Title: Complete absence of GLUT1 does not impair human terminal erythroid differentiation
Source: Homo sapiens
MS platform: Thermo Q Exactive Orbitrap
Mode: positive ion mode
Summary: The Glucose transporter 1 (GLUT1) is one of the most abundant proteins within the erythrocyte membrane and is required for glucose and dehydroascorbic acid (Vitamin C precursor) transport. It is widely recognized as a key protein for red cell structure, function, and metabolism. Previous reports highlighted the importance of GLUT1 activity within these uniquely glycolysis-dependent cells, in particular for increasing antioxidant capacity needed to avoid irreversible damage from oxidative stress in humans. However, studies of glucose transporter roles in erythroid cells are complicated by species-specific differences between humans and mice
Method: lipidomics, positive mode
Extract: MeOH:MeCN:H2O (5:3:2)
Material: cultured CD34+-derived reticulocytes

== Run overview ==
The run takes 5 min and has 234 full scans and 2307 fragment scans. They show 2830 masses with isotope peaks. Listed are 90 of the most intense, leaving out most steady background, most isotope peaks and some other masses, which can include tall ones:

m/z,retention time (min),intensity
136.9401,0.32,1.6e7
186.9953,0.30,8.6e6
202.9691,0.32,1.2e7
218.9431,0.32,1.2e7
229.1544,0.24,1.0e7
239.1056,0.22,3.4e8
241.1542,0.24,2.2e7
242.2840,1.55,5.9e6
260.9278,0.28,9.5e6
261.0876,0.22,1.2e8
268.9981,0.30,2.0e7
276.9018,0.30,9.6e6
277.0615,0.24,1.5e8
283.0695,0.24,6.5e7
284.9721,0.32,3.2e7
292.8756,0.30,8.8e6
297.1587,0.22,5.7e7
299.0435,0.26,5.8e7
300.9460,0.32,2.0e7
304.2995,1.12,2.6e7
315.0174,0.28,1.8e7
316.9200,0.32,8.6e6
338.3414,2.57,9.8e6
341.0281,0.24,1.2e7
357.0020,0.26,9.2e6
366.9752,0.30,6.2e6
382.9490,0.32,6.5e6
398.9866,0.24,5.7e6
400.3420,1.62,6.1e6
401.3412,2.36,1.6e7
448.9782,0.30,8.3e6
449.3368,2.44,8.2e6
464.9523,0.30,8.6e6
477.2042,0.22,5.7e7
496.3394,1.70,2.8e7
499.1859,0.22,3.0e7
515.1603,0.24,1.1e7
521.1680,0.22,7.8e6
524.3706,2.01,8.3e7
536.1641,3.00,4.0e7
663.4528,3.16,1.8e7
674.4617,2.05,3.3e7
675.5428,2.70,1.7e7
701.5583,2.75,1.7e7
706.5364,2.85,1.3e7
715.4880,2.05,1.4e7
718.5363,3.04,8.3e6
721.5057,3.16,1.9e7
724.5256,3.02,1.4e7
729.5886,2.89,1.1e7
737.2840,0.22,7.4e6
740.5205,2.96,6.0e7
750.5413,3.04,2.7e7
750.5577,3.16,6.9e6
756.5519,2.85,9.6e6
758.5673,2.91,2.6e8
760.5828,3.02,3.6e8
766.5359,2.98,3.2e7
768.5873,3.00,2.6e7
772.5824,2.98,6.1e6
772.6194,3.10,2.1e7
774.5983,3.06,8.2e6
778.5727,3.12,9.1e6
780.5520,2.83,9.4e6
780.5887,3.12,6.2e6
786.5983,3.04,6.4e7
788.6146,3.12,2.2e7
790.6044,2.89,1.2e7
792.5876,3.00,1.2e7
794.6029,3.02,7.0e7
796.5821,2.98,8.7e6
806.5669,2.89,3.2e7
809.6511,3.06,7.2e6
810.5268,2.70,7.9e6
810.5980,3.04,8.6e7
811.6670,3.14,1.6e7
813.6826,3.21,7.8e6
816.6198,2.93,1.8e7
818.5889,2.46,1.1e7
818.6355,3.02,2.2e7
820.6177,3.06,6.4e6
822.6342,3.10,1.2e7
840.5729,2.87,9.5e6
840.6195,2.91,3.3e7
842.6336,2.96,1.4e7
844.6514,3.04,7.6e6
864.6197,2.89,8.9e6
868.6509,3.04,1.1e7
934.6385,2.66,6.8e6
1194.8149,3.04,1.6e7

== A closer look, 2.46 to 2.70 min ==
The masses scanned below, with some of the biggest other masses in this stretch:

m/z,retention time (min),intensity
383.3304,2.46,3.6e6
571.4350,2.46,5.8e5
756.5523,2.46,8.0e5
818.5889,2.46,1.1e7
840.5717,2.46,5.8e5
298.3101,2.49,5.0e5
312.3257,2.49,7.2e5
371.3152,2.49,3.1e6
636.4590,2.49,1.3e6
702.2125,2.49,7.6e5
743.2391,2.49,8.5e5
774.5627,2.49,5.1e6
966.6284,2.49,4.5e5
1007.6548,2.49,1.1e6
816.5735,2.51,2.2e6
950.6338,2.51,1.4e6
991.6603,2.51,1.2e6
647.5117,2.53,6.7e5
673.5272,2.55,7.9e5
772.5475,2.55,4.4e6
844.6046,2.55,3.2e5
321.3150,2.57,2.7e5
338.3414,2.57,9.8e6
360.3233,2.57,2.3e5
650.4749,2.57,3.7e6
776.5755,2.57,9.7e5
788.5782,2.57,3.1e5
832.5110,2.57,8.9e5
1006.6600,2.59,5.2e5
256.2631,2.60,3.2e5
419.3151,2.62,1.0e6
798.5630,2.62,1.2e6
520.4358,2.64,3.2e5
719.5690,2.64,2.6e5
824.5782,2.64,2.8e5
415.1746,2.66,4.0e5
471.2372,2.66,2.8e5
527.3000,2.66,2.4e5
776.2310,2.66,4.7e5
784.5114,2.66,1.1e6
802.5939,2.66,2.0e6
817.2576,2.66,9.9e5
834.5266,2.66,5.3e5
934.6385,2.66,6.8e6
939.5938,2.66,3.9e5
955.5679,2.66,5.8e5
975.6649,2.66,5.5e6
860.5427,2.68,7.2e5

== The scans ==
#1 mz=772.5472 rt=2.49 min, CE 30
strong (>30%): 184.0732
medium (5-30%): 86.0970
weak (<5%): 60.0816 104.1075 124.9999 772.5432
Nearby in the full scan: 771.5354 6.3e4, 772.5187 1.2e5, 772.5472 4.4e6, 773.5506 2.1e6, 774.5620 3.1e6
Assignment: Probably PC 34:3;O, C42H78NO9P, as [M+H]+. (p = 0.87).
Peaks: 86.0970 = C5H12N+; 184.0732 = C5H15NO4P+; 772.5432 = C42H79NO9P+ (precursor)

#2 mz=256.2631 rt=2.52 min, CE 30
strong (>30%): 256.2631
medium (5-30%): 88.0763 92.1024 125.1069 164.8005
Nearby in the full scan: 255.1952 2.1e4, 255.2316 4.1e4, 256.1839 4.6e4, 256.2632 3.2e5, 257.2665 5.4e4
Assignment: Ion formula probably C16H34NO+.

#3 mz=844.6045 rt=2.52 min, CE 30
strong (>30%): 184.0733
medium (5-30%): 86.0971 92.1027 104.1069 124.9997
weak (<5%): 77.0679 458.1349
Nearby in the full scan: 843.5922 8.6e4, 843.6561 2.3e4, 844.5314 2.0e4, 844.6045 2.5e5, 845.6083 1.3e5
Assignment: Tentatively the lipid PC 38:3;O2 (C46H86NO10P, [M+H]+). A better scan would help confirm this. (p = 0.69).
Peaks: 86.0971 = C5H12N+; 104.1069 = C5H14NO+; 124.9997 = C2H6O4P+; 184.0733 = C5H15NO4P+

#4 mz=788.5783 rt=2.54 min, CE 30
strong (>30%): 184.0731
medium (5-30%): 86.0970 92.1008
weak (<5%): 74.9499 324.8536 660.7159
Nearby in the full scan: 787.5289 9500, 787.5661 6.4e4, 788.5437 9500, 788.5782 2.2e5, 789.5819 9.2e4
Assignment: Likely formula C43H82NO9P ([M+H]+, ion C43H83NO9P+). (p = 0.76). Class: Glycerophospholipids. A better scan would help confirm this.
Peaks: 86.0970 = C5H12N+; 184.0731 = C5H15NO4P+

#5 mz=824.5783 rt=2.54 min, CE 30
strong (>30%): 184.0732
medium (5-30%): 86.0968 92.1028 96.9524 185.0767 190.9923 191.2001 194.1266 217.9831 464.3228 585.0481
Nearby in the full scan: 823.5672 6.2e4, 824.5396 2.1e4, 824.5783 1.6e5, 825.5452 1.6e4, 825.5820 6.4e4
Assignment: Tentatively the lipid PC 38:5;O (C46H82NO9P, [M+H]+). (p = 0.69).
Peaks: 86.0968 = C5H12N+; 184.0732 = C5H15NO4P+

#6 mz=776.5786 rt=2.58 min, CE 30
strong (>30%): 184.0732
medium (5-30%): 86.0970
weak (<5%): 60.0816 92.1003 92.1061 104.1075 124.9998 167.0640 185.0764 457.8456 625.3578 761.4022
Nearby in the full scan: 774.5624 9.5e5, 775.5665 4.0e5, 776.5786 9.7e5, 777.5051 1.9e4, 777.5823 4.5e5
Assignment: Probably PC 34:1;O, C42H82NO9P, as [M+H]+. (p = 0.74).
Peaks: 86.0970 = C5H12N+; 184.0732 = C5H15NO4P+

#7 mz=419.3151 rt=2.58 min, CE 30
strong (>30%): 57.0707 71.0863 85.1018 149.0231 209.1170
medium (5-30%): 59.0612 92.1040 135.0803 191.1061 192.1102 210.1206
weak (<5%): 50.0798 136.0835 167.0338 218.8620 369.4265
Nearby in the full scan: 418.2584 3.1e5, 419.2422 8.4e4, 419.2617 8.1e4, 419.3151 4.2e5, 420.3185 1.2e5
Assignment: Likely formula C26H42O4 ([M+H]+, ion C26H43O4+). (p = 0.95). Class: Benzene and substituted derivatives.
Peaks: 57.0707 = C4H9+; 71.0863 = C5H11+; 85.1018 = C6H13+; 135.0803 = C9H11O+; 149.0231 = C8H5O3+; 209.1170 = C12H17O3+

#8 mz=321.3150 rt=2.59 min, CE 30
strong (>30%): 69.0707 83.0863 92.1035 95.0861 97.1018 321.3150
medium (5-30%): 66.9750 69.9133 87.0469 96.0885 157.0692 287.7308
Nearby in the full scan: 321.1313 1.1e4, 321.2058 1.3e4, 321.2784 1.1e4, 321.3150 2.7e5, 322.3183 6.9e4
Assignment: Ion formula probably C22H41O+. (p = 0.88).
Peaks: 69.0707 = C5H9+; 83.0863 = C6H11+; 95.0861 = C7H11+; 97.1018 = C7H13+; 321.3150 = C22H41O+ (precursor)

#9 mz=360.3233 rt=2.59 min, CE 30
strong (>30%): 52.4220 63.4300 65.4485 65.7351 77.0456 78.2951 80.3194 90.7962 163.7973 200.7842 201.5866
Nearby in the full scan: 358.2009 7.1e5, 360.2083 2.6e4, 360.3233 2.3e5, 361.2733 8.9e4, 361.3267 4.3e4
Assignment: Composition C22H43NNaO+; not identified further. Another ion of the same compound would help confirm this. Much of the strong signal is not assigned to this ion.

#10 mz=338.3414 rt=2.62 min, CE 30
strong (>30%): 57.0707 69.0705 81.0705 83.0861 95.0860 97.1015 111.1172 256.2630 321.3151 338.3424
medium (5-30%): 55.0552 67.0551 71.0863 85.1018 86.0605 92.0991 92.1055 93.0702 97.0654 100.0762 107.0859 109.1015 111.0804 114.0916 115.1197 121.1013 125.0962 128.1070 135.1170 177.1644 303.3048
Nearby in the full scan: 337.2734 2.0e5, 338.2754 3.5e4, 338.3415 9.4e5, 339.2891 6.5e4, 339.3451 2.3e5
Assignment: Lipid FA 22:1 amide (C22H43NO, [M+H]+), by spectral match. Class: fatty acid amide.
Peaks: 55.0552 = C4H7+; 57.0707 = C4H9+; 67.0551 = C5H7+; 69.0705 = C5H9+; 71.0863 = C5H11+; 81.0705 = C6H9+; 83.0861 = C6H11+; 85.1018 = C6H13+; 86.0605 = C4H8NO+; 93.0702 = C7H9+; 95.0860 = C7H11+; 97.0654 = C6H9O+; 97.1015 = C7H13+; 100.0762 = C5H10NO+; 107.0859 = C8H11+; 109.1015 = C8H13+; 111.0804 = C7H11O+; 111.1172 = C8H15+; 114.0916 = C6H12NO+; 121.1013 = C9H13+; 125.0962 = C8H13O+; 128.1070 = C7H14NO+; 135.1170 = C10H15+; 177.1644 = C13H21+; 303.3048 = C22H39+ loss of H2O + NH3; 321.3151 = C22H41O+ loss of NH3; 338.3424 = C22H44NO+ (precursor)

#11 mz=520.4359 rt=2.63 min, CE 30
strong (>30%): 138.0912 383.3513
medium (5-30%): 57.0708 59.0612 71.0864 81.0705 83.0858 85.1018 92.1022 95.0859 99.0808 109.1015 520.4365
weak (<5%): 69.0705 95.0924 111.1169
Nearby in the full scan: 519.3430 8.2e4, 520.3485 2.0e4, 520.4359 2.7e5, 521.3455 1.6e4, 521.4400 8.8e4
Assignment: No confident formula. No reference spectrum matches.

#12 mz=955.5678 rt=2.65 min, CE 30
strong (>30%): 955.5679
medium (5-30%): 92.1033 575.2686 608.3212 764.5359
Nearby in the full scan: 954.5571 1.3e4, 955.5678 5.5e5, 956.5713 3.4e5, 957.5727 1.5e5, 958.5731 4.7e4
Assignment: Ion formula probably C56H84KO10+. Another ion of the same compound would help confirm this.

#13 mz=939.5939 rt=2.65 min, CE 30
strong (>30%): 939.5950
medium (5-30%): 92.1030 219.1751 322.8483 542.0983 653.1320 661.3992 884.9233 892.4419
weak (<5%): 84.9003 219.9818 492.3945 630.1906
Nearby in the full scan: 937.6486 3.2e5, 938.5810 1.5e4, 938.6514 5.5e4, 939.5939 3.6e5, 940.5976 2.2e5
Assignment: Appears at about the same time as scan 12, and together they fit one molecule, C56H84O10, as [M+K]+ there and [M+Na]+ here. The ion is then C56H84NaO10+.

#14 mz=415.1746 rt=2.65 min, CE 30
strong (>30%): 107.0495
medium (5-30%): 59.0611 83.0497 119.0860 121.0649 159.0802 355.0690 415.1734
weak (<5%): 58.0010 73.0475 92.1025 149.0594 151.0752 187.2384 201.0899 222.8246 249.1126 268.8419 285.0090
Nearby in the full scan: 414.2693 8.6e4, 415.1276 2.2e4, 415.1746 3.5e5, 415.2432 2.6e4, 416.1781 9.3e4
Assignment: No confident formula. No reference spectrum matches.

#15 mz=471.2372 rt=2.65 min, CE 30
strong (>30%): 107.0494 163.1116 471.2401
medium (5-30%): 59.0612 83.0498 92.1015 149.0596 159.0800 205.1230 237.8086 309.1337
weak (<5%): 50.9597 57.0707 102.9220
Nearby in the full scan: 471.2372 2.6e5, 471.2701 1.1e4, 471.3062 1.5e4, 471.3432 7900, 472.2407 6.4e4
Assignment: Likely formula C27H34O7 ([M+H]+, ion C27H35O7+). (p = 0.72).
Peaks: 57.0707 = C4H9+; 83.0498 = C5H7O+; 107.0494 = C7H7O+; 149.0596 = C9H9O2+; 163.1116 = C11H15O+; 205.1230 = C13H17O2+; 309.1337 = C16H21O6+; 471.2401 = C27H35O7+ (precursor)
Ranked candidates for C27H34O7 [M+H]+: CC(C)(C)c1cc(CCC(=O)OCC2(COC(=O)CCc3ccc(O)cc3)COC2)ccc1O (in silico): 0.17; other: 0.83

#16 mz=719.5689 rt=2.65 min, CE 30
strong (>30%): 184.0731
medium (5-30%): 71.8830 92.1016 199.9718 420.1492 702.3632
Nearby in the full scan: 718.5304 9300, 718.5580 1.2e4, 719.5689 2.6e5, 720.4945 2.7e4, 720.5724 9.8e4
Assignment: Ion formula probably C39H80N2O7P+. (p = 0.74).
Peaks: 184.0731 = C5H15NO4P+

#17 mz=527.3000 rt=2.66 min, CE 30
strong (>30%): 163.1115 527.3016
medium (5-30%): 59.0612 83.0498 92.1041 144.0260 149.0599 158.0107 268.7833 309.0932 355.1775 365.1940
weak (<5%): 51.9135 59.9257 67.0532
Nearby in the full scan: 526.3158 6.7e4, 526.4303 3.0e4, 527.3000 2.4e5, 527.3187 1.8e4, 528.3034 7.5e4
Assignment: No confident formula. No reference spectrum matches.

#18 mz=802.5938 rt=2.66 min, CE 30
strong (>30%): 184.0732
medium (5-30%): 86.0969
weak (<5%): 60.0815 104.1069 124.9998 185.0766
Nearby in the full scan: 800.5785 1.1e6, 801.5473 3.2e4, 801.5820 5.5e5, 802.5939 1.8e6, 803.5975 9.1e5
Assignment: [M+H]+ of PC 36:2;O, C44H84NO9P. (p = 0.93).
Peaks: 86.0969 = C5H12N+; 184.0732 = C5H15NO4P+

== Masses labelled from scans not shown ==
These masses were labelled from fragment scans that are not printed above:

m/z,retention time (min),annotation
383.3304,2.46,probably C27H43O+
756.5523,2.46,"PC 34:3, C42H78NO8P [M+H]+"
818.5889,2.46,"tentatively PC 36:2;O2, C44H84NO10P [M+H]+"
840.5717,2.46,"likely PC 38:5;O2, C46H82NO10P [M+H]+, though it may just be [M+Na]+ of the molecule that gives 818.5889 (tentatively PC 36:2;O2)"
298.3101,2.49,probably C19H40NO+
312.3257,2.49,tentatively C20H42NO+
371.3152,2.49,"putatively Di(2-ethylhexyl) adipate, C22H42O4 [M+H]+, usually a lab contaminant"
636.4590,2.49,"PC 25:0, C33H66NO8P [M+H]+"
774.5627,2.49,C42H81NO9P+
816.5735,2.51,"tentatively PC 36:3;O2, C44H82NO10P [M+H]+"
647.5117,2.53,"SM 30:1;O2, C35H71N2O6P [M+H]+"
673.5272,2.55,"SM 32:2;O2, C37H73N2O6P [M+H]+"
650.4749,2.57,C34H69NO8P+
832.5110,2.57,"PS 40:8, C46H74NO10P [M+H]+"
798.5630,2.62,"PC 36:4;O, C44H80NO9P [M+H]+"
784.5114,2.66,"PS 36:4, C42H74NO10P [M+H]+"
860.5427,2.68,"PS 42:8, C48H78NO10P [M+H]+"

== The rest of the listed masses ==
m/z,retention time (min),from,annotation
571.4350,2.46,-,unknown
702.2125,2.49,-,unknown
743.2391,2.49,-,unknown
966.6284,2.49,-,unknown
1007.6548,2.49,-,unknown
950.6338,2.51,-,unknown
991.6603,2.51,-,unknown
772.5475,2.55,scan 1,"likely PC 34:3;O, C42H78NO9P [M+H]+"
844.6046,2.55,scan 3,"tentatively PC 38:3;O2, C46H86NO10P [M+H]+"
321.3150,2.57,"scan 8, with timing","probably [M+H-NH3]+ of the molecule that gives 338.3414 (putatively FA 22:1 amide), usually a lab contaminant"
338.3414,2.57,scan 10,"putatively FA 22:1 amide, C22H43NO [M+H]+, usually a lab contaminant"
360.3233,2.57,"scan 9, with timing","probably [M+Na]+ of the molecule that gives 338.3414 (putatively FA 22:1 amide), usually a lab contaminant"
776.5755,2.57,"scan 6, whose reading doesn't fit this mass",unknown
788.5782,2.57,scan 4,probably C43H82NO9P [M+H]+
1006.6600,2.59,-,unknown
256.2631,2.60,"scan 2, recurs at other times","tentatively C16H34NO+ (perhaps background, or a peak's tail)"
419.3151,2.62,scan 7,probably C26H42O4 [M+H]+
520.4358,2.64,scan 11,unknown
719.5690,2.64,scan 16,tentatively C39H80N2O7P+
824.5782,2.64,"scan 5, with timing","tentatively PC 38:5;O, C46H82NO9P [M+H]+, though it may just be [M+Na]+ of the molecule that gives 802.5939 (PC 36:2;O)"
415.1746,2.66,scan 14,unknown
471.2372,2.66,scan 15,probably C27H34O7 [M+H]+
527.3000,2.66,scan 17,unknown
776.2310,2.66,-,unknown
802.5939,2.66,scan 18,"PC 36:2;O, C44H84NO9P [M+H]+"
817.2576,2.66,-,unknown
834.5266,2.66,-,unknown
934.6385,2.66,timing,probably [M+NH4]+ of the molecule that gives 955.5679 (tentatively C56H84O10)
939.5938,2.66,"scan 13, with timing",probably [M+Na]+ of the molecule that gives 955.5679 (tentatively C56H84O10)
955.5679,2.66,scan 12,"tentatively C56H84KO10+, which with 939.5938 and 934.6385 fits [M+K]+ of C56H84O10"
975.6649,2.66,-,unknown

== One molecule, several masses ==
- At 2.57 min, 3 masses probably come from one molecule, putatively FA 22:1 amide (C22H43NO), usually a lab contaminant: 338.3414 [M+H]+, 360.3233 [M+Na]+ and 321.3150 [M+H-NH3]+.
- At 2.66 min, 3 masses probably come from one molecule, C56H84O10: 955.5679 [M+K]+, 939.5938 [M+Na]+ and 934.6385 [M+NH4]+.